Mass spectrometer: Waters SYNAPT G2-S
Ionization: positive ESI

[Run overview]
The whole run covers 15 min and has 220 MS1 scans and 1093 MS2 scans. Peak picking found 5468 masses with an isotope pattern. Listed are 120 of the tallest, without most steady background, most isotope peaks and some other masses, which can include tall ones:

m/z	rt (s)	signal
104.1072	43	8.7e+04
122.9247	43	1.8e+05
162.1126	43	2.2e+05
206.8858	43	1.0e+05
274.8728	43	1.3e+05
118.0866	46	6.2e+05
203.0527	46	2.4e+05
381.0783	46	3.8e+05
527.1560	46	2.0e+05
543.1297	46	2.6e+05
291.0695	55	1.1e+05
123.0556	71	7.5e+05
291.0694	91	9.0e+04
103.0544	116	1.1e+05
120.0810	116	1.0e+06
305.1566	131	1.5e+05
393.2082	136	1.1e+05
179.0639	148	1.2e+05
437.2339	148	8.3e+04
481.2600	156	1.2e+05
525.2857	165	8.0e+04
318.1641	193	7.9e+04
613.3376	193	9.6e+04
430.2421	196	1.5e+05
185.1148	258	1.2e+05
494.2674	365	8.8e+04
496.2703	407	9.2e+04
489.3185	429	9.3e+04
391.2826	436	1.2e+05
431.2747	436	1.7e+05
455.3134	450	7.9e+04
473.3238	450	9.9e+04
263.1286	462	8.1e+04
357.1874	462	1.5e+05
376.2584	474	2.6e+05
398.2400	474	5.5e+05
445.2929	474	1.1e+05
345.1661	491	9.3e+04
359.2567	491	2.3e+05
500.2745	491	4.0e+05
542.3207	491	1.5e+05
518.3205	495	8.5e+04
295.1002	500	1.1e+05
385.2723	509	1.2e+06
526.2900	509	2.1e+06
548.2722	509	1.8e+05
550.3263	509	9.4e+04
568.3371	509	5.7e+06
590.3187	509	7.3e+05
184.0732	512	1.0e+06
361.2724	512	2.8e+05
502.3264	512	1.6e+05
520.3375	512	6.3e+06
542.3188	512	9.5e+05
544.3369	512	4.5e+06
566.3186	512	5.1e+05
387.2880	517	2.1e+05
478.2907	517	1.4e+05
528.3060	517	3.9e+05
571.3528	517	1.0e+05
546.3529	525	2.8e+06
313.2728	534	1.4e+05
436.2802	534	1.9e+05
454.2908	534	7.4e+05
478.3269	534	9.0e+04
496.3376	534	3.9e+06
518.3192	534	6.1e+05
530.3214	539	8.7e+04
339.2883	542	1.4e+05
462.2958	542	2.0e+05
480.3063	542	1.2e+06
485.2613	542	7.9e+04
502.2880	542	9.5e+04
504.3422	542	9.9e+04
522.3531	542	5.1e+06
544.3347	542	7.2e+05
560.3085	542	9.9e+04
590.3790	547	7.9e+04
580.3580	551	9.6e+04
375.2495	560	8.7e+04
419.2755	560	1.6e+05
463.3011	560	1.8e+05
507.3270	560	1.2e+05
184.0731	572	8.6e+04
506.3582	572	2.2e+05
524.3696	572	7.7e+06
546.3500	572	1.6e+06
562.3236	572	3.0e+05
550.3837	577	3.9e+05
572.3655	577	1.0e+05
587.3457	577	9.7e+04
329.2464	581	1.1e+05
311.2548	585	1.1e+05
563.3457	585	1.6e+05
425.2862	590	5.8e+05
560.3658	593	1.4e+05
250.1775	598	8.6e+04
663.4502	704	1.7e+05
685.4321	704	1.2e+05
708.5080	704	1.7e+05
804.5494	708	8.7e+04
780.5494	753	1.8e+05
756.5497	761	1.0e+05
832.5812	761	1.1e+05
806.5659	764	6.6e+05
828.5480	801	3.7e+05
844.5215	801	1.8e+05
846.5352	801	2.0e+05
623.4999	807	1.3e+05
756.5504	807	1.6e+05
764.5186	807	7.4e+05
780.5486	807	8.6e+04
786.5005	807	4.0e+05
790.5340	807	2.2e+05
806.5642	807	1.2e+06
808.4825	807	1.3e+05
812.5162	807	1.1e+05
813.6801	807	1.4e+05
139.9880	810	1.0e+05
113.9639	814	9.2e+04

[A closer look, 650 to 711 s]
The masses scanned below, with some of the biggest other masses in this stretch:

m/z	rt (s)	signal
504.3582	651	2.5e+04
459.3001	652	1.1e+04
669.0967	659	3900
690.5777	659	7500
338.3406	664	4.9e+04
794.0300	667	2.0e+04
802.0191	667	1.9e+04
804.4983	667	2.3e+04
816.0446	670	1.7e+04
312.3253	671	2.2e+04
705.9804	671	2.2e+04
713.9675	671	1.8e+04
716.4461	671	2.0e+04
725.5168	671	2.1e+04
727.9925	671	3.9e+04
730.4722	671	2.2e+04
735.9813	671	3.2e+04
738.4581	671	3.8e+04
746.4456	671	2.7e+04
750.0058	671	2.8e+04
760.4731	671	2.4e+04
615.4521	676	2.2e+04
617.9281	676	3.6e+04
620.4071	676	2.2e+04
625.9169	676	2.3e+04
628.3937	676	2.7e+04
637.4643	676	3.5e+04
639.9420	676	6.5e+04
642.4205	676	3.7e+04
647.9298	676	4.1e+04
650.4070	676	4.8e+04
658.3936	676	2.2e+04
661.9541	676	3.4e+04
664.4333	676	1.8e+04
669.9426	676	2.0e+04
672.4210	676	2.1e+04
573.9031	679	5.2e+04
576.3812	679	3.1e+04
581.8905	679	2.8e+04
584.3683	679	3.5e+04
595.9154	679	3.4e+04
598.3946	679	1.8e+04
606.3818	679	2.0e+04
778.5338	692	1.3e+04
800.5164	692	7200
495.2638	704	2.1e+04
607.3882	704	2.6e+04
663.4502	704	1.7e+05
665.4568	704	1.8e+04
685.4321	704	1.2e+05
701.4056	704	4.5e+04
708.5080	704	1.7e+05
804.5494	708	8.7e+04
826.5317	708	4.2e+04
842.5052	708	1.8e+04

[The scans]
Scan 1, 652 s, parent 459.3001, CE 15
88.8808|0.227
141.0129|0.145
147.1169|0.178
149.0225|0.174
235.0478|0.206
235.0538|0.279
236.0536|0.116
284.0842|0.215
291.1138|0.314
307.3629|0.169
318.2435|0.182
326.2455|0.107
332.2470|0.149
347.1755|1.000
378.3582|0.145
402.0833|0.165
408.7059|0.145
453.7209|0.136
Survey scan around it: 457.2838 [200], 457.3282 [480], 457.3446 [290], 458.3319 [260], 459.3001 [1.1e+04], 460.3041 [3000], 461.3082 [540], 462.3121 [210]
Best ion formula, uncertain: C28H44O3P+.

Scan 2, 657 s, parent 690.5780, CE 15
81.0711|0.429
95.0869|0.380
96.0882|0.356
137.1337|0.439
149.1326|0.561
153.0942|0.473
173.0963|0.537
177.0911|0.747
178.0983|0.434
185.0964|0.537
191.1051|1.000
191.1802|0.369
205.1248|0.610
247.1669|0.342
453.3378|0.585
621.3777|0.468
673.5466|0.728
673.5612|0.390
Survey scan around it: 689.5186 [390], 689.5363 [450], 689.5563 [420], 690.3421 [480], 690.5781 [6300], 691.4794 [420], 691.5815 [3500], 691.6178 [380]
No confident formula. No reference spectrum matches.

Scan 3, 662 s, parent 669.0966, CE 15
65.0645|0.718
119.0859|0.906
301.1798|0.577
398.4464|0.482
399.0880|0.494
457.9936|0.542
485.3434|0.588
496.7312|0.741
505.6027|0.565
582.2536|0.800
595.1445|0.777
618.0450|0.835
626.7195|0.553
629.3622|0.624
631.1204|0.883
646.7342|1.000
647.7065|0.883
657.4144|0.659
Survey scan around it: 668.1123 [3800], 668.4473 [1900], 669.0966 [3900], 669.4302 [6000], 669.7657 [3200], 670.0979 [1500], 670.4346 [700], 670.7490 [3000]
No confident formula. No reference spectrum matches. The spectrum may be mixed.

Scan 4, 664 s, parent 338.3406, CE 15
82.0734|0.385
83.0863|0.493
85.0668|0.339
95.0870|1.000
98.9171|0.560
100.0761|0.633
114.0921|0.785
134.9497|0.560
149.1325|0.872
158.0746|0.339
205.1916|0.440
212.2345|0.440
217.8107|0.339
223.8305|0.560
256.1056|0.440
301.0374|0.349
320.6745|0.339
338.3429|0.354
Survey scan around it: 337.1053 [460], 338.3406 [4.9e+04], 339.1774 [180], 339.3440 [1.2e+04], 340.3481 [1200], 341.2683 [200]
The ion is C22H44NO+. A better scan would help confirm this. Much of the strong signal is not assigned to this ion.

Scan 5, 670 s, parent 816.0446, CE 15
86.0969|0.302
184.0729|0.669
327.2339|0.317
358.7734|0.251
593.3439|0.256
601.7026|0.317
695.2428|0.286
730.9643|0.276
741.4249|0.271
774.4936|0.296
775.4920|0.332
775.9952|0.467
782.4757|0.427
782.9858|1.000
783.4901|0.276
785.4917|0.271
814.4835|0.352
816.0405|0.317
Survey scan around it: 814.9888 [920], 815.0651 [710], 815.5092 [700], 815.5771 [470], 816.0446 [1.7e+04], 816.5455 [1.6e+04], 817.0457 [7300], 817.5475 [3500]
No confident formula. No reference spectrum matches. The spectrum may be mixed.

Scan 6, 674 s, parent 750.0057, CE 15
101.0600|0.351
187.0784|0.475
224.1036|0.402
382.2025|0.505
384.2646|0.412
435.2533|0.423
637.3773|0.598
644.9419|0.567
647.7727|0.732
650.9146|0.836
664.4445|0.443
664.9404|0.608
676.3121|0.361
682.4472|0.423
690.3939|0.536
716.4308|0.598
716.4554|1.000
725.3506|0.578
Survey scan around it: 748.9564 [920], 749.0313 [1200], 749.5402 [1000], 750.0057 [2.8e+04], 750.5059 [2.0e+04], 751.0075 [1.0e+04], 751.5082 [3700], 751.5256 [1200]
No confident formula. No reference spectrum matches.

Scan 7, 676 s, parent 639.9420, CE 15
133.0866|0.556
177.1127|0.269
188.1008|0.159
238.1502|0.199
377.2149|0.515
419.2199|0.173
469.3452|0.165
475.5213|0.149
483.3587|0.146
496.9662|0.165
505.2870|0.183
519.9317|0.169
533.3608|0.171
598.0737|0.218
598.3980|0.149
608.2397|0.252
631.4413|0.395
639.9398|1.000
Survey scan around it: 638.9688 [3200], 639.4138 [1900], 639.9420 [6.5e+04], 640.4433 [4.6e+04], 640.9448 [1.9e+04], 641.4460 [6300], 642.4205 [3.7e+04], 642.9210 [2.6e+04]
No confident formula. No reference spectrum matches.

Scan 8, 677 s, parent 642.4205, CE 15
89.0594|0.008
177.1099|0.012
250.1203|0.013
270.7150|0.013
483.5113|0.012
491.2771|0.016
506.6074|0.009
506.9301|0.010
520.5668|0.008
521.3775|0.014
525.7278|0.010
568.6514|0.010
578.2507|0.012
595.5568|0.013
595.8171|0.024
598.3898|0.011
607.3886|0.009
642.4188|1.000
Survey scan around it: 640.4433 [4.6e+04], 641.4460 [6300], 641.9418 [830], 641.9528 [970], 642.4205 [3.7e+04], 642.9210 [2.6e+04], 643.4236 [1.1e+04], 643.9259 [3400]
Losses from the precursor: H2O + NH3 to 607.3886. No confident formula. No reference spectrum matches.

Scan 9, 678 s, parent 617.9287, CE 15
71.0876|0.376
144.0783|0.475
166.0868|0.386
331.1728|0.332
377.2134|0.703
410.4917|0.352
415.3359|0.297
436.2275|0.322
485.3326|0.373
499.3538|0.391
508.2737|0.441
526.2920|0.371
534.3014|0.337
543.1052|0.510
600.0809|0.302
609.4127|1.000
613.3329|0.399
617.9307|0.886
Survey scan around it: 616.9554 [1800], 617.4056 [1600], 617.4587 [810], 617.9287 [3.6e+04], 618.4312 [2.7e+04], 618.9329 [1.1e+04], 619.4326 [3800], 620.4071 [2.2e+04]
No confident formula. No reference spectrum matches.

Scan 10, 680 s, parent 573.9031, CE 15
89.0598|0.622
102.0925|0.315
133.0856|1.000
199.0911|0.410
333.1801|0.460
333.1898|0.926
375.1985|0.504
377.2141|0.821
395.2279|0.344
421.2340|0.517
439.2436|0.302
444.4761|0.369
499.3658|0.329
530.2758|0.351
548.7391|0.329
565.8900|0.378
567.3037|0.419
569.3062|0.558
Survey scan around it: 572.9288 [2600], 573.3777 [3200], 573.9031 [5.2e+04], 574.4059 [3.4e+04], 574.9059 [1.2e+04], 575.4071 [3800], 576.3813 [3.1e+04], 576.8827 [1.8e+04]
No confident formula. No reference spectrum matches.

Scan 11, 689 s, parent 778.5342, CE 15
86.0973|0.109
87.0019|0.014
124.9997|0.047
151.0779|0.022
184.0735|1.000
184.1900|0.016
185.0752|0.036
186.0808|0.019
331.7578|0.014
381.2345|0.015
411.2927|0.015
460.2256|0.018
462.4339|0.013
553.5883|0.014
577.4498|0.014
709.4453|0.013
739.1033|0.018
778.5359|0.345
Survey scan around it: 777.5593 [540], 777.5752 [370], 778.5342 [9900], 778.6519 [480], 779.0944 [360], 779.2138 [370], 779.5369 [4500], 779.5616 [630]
phosphatidylcholine; PC 36:6; C44H76NO8P; [M+H]+. Only the total of carbons and double bonds is known.
Fragment ions:
- 86.0973 C5H12N+
- 124.9997 C2H6O4P+
- 184.0735 C5H15NO4P+
- 778.5359 precursor

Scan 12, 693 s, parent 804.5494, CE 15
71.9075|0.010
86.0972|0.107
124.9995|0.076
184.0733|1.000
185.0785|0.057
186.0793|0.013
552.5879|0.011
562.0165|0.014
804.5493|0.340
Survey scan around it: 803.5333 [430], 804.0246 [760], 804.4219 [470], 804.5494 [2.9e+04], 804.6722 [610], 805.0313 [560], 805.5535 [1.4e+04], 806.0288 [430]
PC 38:7, C46H78NO8P, [M+H]+; phosphatidylcholine by its class-specific fragments.
Fragment ions:
- 86.0972 C5H12N+
- 124.9995 C2H6O4P+
- 184.0733 C5H15NO4P+
- 804.5493 precursor

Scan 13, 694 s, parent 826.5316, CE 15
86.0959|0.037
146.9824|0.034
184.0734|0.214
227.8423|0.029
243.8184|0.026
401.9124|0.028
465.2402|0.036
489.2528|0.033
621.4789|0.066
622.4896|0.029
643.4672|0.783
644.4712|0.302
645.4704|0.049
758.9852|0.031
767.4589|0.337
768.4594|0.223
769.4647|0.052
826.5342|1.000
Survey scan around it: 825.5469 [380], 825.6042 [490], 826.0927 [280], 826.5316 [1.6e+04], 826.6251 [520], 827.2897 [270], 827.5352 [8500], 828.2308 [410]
Elutes with scan 12, and together they fit one molecule, C46H78NO8P, as [M+H]+ there and [M+Na]+ here. The ion is then C46H78NNaO8P+.
Fragment ions:
- 86.0959 C5H12N+
- 146.9824 C2H5NaO4P+
- 465.2402 C25H38O6P+
- 643.4672 C34H69NaO7P+ (C12H9NO lost)
- 768.4594 C42H68NNaO8P+ (C4H10 lost)
- 826.5342 precursor

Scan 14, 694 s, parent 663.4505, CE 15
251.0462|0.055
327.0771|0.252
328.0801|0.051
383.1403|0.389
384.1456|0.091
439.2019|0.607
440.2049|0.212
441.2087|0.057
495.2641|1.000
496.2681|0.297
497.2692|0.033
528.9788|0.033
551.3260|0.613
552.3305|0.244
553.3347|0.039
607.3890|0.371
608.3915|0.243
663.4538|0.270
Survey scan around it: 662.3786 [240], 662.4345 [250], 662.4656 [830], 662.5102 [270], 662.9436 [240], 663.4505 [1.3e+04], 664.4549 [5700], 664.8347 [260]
The ion is C42H64O4P+.

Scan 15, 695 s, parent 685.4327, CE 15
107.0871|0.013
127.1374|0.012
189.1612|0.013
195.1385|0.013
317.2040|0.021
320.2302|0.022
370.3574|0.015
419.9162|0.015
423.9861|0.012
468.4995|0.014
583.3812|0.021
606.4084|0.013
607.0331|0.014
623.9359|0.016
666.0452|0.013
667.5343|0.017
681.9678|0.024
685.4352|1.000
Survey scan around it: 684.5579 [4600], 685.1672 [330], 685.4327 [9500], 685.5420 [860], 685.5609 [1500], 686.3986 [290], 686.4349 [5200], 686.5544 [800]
Elutes with scan 14, and together they fit one molecule, C42H63O4P, as [M+H]+ there and [M+Na]+ here. So this ion is probably C42H63NaO4P+.

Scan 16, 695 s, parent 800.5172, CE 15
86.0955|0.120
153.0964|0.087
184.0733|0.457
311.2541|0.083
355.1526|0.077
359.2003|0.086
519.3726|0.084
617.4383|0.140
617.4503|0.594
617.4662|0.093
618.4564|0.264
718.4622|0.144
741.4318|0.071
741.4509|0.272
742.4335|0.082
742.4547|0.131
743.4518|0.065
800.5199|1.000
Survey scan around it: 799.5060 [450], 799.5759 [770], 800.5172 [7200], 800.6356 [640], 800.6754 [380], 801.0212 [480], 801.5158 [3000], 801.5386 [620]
Elutes with scan 11, and together they fit one molecule, C44H76NO8P, as [M+H]+ there and [M+Na]+ here. The ion is then C44H76NNaO8P+.
Fragment ions:
- 359.2003 C25H27O2+
- 617.4662 C36H67NaO4P+ (C8H9NO4 lost)
- 743.4518 C40H67NNaO8P+•
- 800.5199 precursor

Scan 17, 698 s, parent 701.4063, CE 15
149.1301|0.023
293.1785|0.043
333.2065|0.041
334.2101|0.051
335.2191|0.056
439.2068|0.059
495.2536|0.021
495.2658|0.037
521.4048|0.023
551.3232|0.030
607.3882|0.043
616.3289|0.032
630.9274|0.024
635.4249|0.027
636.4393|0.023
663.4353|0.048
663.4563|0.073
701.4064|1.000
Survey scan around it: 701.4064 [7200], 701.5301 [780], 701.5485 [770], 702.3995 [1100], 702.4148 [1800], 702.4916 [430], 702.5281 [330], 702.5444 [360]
Elutes with scan 14, and the two masses fit one molecule, C42H63O4P, as [M+H]+ there and [M+K]+ here. That would make the ion C42H63KO4P+.

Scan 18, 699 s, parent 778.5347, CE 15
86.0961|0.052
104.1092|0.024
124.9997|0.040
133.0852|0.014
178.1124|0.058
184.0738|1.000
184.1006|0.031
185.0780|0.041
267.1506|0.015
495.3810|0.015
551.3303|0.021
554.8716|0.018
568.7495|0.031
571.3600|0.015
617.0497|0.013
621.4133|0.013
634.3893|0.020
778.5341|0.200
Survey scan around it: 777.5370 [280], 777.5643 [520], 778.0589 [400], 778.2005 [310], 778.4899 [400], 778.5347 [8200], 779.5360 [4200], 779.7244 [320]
Lipid: PC 36:6 (C44H76NO8P, [M+H]+). Sum composition; the individual chains are not resolved.
Fragment ions:
- 86.0961 C5H12N+
- 184.0738 C5H15NO4P+
- 778.5341 precursor

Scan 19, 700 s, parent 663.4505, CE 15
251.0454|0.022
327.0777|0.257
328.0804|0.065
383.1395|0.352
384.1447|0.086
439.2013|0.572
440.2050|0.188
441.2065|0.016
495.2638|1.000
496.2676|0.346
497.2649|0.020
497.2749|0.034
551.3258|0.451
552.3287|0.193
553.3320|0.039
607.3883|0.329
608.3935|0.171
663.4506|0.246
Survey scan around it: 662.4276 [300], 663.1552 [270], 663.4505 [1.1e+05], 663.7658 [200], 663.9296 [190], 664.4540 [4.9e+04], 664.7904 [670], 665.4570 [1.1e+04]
The ion is C42H64O4P+. A better scan would help confirm this.

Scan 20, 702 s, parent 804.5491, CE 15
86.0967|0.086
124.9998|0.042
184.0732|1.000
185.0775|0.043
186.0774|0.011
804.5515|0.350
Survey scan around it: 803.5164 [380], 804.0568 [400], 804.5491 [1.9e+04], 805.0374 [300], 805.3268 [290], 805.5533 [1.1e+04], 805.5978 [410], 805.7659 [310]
[M+H]+ of PC 38:7, C46H78NO8P (rule-based lipid annotation). Sum composition; the individual chains are not resolved.
Fragment ions:
- 86.0967 C5H12N+
- 124.9998 C2H6O4P+
- 184.0732 C5H15NO4P+
- 804.5515 precursor

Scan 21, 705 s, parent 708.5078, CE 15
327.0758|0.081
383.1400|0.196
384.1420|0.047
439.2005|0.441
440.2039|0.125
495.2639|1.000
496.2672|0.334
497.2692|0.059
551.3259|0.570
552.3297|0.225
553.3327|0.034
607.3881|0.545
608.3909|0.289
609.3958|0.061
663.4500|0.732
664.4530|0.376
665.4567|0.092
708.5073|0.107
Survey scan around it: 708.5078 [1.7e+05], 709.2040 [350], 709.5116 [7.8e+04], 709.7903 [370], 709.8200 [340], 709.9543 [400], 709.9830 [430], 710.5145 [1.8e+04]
Tentative formulas, best first: C37H76NO7P2+, score 0.13. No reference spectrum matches.

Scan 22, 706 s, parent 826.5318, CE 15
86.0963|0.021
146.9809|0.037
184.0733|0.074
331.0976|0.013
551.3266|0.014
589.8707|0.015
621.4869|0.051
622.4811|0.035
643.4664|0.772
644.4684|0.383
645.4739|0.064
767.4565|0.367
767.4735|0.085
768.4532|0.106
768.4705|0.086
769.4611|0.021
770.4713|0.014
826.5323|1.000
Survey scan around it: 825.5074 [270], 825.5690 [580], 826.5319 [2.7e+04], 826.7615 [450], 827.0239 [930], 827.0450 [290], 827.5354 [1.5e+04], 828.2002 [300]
This mass peaks at the same time as that of scan 12, and the two masses fit one molecule, C46H78NO8P, as [M+H]+ there and [M+Na]+ here. The ion is then C46H78NNaO8P+.
Fragment ions:
- 768.4705 C43H70NaO8P+•
- 826.5323 precursor

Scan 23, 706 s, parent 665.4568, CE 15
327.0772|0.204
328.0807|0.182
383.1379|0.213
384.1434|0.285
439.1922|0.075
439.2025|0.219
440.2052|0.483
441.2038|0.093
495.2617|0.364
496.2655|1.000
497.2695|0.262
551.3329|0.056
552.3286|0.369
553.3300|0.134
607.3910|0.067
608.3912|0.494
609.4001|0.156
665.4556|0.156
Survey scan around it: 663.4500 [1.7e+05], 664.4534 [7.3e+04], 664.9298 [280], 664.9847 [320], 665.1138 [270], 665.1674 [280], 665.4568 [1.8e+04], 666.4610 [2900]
The ion is C42H64O4P+. What was isolated is the M+2 isotope of that ion.

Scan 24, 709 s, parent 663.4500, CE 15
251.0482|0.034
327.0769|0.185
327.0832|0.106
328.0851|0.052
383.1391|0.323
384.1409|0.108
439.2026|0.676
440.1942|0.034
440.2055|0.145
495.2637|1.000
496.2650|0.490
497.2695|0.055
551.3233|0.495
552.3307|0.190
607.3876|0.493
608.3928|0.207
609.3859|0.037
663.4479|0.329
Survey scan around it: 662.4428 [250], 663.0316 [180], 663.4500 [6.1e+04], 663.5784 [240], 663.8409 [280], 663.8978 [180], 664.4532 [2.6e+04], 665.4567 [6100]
The ion is C42H64O4P+. A better scan would help confirm this.

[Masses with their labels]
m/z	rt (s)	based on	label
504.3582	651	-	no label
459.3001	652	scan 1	tentatively C28H44O3P+
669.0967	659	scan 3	no label
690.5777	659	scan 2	no label
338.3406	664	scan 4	probably C22H44NO+ (the spectrum may be mixed)
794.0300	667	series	likely a PEG-type polymer or detergent, one of a series with steps of C2H4O
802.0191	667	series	likely a PEG-type polymer or detergent, one of a series with steps of C2H4O
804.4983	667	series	likely a PEG-type polymer or detergent, one of a series with steps of C2H4O
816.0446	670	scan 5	no label
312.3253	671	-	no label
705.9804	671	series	likely a PEG-type polymer or detergent, one of a series with steps of C2H4O
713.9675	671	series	likely a PEG-type polymer or detergent, one of a series with steps of C2H4O
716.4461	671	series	likely a PEG-type polymer or detergent, one of a series with steps of C2H4O
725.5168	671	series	likely a PEG-type polymer or detergent, one of a series with steps of C2H4O
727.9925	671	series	likely a PEG-type polymer or detergent, one of a series with steps of C2H4O
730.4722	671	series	likely a PEG-type polymer or detergent, one of a series with steps of C2H4O
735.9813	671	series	likely a PEG-type polymer or detergent, one of a series with steps of C2H4O
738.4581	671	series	likely a PEG-type polymer or detergent, one of a series with steps of C2H4O
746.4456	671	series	likely a PEG-type polymer or detergent, one of a series with steps of C2H4O
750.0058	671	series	likely a PEG-type polymer or detergent, one of a series with steps of C2H4O
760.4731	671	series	likely a PEG-type polymer or detergent, one of a series with steps of C2H4O
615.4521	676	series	likely a PEG-type polymer or detergent, one of a series with steps of C2H4O
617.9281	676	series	likely a PEG-type polymer or detergent, one of a series with steps of C2H4O
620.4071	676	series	likely a PEG-type polymer or detergent, one of a series with steps of C2H4O
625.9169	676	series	likely a PEG-type polymer or detergent, one of a series with steps of C2H4O
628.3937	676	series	likely a PEG-type polymer or detergent, one of a series with steps of C2H4O
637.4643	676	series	likely a PEG-type polymer or detergent, one of a series with steps of C2H4O
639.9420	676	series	likely a PEG-type polymer or detergent, one of a series with steps of C2H4O
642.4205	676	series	likely a PEG-type polymer or detergent, one of a series with steps of C2H4O
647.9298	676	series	likely a PEG-type polymer or detergent, one of a series with steps of C2H4O
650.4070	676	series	likely a PEG-type polymer or detergent, one of a series with steps of C2H4O
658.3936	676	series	likely a PEG-type polymer or detergent, one of a series with steps of C2H4O
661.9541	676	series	likely a PEG-type polymer or detergent, one of a series with steps of C2H4O
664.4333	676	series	likely a PEG-type polymer or detergent, one of a series with steps of C2H4O
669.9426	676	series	likely a PEG-type polymer or detergent, one of a series with steps of C2H4O
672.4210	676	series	likely a PEG-type polymer or detergent, one of a series with steps of C2H4O
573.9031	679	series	likely a PEG-type polymer or detergent, one of a series with steps of C2H4O
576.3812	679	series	likely a PEG-type polymer or detergent, one of a series with steps of C2H4O
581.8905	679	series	likely a PEG-type polymer or detergent, one of a series with steps of C2H4O
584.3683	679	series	likely a PEG-type polymer or detergent, one of a series with steps of C2H4O
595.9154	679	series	likely a PEG-type polymer or detergent, one of a series with steps of C2H4O
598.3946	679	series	likely a PEG-type polymer or detergent, one of a series with steps of C2H4O
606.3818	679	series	likely a PEG-type polymer or detergent, one of a series with steps of C2H4O
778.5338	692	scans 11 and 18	PC 36:6, C44H76NO8P [M+H]+
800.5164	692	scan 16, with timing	probably [M+Na]+ of the molecule that gives 778.5338 (PC 36:6)
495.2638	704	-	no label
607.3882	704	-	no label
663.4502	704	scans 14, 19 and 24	probably C42H64O4P+, which with 685.4321 and 701.4056 fits [M+H]+ of C42H63O4P
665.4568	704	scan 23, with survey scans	probably an isotope peak of 663.4502
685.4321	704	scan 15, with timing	probably [M+Na]+ of the molecule that gives 663.4502 (C42H63O4P)
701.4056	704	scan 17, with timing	probably [M+K]+ of the molecule that gives 663.4502 (C42H63O4P)
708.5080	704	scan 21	no label
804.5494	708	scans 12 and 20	PC 38:7, C46H78NO8P [M+H]+
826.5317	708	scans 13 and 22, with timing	probably [M+Na]+ of the molecule that gives 804.5494 (PC 38:7)
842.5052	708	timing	probably [M+K]+ of the molecule that gives 804.5494 (PC 38:7)

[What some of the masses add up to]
- At 692 s, 2 masses probably come from one molecule, PC 36:6 (C44H76NO8P): 778.5338 [M+H]+ and 800.5164 [M+Na]+.
- At 704 s, 3 masses probably come from one molecule, C42H63O4P: 663.4502 [M+H]+, 685.4321 [M+Na]+ and 701.4056 [M+K]+.
- At 708 s, 3 masses probably come from one molecule, PC 38:7 (C46H78NO8P): 804.5494 [M+H]+, 826.5317 [M+Na]+ and 842.5052 [M+K]+.